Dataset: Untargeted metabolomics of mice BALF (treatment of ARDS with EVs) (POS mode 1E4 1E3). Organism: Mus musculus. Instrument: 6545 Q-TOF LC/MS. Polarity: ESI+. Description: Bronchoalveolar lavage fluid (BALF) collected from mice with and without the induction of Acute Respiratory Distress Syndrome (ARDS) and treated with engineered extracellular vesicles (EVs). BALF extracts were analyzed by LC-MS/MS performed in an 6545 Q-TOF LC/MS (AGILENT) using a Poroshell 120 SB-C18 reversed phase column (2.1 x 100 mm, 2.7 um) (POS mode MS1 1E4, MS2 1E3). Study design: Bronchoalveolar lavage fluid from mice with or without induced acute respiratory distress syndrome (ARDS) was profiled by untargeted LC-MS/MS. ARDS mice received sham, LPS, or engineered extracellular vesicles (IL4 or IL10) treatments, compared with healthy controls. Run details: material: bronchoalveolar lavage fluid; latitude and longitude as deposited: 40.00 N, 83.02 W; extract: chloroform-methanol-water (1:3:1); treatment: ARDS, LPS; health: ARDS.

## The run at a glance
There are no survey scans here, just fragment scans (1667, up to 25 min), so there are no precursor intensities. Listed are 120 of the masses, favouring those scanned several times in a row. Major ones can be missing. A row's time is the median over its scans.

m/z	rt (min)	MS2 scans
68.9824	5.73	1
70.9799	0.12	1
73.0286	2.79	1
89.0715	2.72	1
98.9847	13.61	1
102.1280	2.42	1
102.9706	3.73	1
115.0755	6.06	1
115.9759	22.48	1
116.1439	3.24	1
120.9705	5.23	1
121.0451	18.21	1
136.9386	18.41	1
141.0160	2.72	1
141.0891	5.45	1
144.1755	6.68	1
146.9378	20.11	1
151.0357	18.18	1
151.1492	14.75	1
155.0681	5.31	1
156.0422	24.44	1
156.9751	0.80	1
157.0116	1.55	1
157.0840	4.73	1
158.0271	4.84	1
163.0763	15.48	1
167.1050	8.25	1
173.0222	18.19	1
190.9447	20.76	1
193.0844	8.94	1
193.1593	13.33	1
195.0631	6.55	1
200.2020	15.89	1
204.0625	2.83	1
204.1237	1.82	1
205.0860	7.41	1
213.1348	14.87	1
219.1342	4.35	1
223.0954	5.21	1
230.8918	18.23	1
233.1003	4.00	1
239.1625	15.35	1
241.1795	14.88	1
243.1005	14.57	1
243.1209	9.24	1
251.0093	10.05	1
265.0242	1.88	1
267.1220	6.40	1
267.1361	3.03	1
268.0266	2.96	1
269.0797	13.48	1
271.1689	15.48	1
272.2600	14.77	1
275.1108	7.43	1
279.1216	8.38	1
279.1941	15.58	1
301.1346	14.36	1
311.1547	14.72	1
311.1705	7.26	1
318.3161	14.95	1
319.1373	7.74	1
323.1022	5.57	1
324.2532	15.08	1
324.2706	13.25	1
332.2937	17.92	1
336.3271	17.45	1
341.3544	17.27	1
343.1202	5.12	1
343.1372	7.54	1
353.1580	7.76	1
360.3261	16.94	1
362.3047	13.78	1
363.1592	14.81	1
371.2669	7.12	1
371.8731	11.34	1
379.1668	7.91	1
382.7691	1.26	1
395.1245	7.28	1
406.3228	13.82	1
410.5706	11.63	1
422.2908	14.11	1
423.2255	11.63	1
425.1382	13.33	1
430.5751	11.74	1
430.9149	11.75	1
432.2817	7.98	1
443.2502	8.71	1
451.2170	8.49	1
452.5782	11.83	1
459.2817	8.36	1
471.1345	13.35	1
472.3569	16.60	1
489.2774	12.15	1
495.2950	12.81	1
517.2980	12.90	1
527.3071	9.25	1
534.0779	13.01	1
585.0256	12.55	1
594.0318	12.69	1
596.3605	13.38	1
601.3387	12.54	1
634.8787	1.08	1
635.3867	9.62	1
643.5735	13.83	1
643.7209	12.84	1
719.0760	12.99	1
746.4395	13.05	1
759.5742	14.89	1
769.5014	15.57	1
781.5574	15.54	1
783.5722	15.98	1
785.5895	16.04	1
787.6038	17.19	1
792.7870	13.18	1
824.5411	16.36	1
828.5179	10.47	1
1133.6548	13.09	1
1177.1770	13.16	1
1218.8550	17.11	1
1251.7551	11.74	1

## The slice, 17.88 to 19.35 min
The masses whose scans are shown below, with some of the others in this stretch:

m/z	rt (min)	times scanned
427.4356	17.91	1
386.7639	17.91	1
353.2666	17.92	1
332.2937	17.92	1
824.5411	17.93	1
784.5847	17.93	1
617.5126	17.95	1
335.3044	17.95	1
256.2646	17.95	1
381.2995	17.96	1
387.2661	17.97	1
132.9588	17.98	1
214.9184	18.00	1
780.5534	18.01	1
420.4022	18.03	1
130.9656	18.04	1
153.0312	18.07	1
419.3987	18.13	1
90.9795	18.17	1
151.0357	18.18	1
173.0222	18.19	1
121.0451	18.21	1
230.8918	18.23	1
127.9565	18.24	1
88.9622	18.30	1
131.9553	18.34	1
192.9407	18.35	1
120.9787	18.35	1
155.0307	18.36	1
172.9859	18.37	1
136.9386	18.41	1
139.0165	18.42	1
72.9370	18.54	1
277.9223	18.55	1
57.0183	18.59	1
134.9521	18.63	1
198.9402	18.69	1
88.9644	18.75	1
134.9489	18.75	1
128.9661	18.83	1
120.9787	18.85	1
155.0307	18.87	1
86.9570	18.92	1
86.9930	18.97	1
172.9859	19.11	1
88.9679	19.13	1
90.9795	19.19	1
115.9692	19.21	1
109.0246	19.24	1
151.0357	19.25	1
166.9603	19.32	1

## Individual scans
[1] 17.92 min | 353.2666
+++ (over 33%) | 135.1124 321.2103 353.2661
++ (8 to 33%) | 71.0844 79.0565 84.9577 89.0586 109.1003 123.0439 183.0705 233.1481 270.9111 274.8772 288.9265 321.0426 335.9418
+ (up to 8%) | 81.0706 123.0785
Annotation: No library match. No formula scored well.

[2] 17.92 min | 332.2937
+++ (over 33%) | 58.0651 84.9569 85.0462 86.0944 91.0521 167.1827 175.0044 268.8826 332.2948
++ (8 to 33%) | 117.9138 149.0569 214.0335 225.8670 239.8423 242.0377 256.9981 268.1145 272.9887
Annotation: Tentative composition C20H39NNaO+. Another ion of the same compound would help confirm this. Much of the strong signal is not assigned to this ion.

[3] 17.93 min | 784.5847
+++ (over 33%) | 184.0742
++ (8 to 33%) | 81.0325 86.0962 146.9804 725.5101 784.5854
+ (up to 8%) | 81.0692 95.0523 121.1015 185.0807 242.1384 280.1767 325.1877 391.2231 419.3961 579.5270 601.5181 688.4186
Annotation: A weak lead: PC 36:3, C44H82NO8P, [M+H]+.
Peak assignments: 81.0692 = C6H9+ | 86.0962 = C5H12N+ | 184.0742 = C5H15NO4P+ | 242.1384 = C12H20NO4+ | 601.5181 = C39H69O4+ | 725.5101 = C41H74O8P+ (C3H9N lost) | 784.5854 = C44H83NO8P+ precursor

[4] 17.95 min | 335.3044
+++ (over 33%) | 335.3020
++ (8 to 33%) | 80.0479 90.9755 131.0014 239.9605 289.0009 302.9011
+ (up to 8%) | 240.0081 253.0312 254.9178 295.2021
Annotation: Composition C19H40N2NaO+; not identified further. Another ion of the same compound would help confirm this.

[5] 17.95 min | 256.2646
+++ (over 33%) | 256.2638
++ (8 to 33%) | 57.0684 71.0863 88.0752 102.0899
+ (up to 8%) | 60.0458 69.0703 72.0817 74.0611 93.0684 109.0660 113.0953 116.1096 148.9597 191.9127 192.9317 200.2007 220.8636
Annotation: Likely formula C16H33NO ([M+H]+, ion C16H34NO+).

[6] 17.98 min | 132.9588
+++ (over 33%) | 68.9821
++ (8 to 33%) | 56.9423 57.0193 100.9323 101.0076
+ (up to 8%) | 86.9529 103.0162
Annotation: Likely inorganic or metal-containing ion.

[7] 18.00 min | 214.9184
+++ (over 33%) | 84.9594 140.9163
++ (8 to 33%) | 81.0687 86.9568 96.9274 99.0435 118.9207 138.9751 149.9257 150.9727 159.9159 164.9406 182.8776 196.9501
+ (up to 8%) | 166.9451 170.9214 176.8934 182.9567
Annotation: Likely inorganic or metal-containing ion.

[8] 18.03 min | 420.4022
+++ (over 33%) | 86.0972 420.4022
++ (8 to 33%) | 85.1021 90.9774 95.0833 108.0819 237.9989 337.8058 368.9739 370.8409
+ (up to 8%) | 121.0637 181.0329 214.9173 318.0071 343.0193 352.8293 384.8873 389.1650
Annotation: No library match. No formula scored well.

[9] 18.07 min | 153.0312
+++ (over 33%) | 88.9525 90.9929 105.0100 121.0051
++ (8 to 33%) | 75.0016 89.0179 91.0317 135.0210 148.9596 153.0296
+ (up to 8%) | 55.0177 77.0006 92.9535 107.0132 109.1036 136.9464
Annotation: Tentative composition C4H10O4P+.

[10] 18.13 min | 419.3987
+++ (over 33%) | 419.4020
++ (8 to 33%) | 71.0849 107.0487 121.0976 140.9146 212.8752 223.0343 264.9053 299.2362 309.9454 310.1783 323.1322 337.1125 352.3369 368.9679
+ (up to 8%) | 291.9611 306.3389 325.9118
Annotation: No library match. No formula scored well.

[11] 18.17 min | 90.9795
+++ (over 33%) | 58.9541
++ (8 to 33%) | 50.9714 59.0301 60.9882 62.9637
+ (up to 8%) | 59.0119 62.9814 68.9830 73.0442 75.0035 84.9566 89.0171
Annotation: Likely inorganic or metal-containing ion.

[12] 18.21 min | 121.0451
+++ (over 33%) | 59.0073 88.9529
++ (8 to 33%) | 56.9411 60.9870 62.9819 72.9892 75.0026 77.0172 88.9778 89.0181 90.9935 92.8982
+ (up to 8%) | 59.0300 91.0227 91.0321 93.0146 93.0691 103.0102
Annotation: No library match. No formula scored well. Neutral losses: CH4O to 89.0181, C2H6O to 75.0026.

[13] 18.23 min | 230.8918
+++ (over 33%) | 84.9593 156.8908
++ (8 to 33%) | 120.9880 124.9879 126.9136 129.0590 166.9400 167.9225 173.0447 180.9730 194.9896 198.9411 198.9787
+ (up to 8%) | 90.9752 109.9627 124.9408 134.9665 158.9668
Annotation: Likely inorganic or metal-containing ion.

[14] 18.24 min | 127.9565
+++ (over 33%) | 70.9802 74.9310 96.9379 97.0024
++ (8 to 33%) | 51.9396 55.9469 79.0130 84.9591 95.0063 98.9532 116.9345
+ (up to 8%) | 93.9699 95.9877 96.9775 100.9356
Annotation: Likely inorganic or metal-containing ion.

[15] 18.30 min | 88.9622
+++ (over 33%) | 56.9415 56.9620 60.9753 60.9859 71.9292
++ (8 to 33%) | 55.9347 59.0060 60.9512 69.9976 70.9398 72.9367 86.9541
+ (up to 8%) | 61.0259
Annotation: Likely inorganic or metal-containing ion.

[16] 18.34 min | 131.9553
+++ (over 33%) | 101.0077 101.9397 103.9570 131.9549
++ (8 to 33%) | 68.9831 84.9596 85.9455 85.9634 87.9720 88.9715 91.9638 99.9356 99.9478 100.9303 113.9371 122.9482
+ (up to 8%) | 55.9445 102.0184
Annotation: Likely inorganic or metal-containing ion.

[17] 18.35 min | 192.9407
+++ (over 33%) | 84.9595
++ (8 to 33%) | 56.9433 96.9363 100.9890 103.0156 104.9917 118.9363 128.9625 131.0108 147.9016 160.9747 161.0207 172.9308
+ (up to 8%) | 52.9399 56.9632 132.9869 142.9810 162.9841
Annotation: Likely inorganic or metal-containing ion.

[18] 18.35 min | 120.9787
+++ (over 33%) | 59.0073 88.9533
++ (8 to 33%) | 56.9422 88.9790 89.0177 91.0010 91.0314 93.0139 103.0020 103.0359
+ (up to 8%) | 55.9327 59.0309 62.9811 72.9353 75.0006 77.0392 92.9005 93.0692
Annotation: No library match. No formula scored well. Neutral losses: CH4O to 88.9533.

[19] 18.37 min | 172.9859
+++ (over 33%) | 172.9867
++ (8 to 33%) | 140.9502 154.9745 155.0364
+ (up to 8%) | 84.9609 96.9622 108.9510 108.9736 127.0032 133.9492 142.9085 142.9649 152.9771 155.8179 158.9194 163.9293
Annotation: Likely inorganic or metal-containing ion.

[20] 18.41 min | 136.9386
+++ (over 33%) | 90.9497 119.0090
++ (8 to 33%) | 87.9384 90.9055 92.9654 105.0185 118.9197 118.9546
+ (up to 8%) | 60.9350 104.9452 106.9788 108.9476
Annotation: Likely inorganic or metal-containing ion.

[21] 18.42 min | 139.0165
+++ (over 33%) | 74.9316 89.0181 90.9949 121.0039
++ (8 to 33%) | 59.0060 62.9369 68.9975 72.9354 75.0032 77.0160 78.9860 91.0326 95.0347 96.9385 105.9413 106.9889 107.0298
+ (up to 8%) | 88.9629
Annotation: Tentative composition C3H8O4P+. Much of the strong signal is not assigned to this ion.

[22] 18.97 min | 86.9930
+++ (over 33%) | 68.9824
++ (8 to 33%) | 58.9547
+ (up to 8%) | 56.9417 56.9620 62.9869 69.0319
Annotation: Likely inorganic or metal-containing ion.

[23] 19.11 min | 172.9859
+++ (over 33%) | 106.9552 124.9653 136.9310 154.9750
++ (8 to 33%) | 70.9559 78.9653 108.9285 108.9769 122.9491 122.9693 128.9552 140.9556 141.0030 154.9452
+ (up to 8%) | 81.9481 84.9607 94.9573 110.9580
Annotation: Likely inorganic or metal-containing ion.

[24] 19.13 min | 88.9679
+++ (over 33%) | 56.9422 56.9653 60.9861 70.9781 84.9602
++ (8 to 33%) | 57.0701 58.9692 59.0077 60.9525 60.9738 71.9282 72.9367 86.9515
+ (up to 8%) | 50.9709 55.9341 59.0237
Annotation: Likely inorganic or metal-containing ion.

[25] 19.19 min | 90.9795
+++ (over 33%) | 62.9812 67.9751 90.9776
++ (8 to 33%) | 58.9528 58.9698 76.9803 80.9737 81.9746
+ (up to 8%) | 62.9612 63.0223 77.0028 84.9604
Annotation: Likely inorganic or metal-containing ion.

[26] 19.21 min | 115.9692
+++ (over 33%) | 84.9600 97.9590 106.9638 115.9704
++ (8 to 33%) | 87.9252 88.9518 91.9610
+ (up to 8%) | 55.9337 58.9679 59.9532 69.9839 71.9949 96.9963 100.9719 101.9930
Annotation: Likely inorganic or metal-containing ion.

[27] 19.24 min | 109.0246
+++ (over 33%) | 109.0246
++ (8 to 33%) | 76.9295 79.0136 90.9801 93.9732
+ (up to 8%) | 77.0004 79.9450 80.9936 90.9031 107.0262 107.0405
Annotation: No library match. No formula scored well. Neutral losses: C2H4 to 80.9936, CH2O to 79.0136.

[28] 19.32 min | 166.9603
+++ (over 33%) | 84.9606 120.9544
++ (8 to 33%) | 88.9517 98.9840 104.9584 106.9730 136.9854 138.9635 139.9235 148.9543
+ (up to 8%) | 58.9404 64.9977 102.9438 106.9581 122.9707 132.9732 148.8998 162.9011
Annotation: Likely inorganic or metal-containing ion.

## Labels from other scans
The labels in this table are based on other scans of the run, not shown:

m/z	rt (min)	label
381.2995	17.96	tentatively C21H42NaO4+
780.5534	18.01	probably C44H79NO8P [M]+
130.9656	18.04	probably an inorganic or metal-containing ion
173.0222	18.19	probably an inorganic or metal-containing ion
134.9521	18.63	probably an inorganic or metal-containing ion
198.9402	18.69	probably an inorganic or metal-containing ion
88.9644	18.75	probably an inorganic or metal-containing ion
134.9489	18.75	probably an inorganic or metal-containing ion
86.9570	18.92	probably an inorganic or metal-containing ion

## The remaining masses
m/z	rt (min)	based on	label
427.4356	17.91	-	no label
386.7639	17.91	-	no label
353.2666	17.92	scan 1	no label
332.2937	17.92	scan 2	tentatively C20H39NNaO+ (the spectrum may be mixed)
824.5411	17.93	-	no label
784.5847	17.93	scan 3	tentatively PC 36:3, C44H82NO8P [M+H]+
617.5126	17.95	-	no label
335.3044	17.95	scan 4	probably C19H40N2NaO+
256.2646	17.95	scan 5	probably C16H33NO [M+H]+
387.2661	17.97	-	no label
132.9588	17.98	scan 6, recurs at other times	probably an inorganic or metal-containing ion (perhaps background, or a peak's tail)
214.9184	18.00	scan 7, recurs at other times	probably an inorganic or metal-containing ion (perhaps background, or a peak's tail)
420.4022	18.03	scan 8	no label
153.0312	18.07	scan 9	tentatively C4H10O4P+
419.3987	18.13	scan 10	no label
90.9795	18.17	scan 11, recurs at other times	probably an inorganic or metal-containing ion (perhaps background, or a peak's tail)
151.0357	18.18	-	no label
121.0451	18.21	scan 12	no label
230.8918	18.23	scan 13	probably an inorganic or metal-containing ion
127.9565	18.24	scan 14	probably an inorganic or metal-containing ion
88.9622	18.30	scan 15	probably an inorganic or metal-containing ion
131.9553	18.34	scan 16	probably an inorganic or metal-containing ion
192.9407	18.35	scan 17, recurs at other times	probably an inorganic or metal-containing ion (perhaps background, or a peak's tail)
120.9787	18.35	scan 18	no label
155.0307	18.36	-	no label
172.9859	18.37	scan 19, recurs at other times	probably an inorganic or metal-containing ion (perhaps background, or a peak's tail)
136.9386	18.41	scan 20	probably an inorganic or metal-containing ion
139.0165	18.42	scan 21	tentatively C3H8O4P+ (the spectrum may be mixed)
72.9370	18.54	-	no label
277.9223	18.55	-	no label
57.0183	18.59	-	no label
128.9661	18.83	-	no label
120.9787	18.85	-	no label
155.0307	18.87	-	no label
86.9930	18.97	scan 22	probably an inorganic or metal-containing ion
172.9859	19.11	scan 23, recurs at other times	probably an inorganic or metal-containing ion (perhaps background, or a peak's tail)
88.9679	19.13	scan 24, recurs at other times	probably an inorganic or metal-containing ion (perhaps background, or a peak's tail)
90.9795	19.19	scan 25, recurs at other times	probably an inorganic or metal-containing ion (perhaps background, or a peak's tail)
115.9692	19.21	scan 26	probably an inorganic or metal-containing ion
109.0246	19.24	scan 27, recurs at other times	no label (perhaps background, or a peak's tail)
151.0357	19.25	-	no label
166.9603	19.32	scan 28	probably an inorganic or metal-containing ion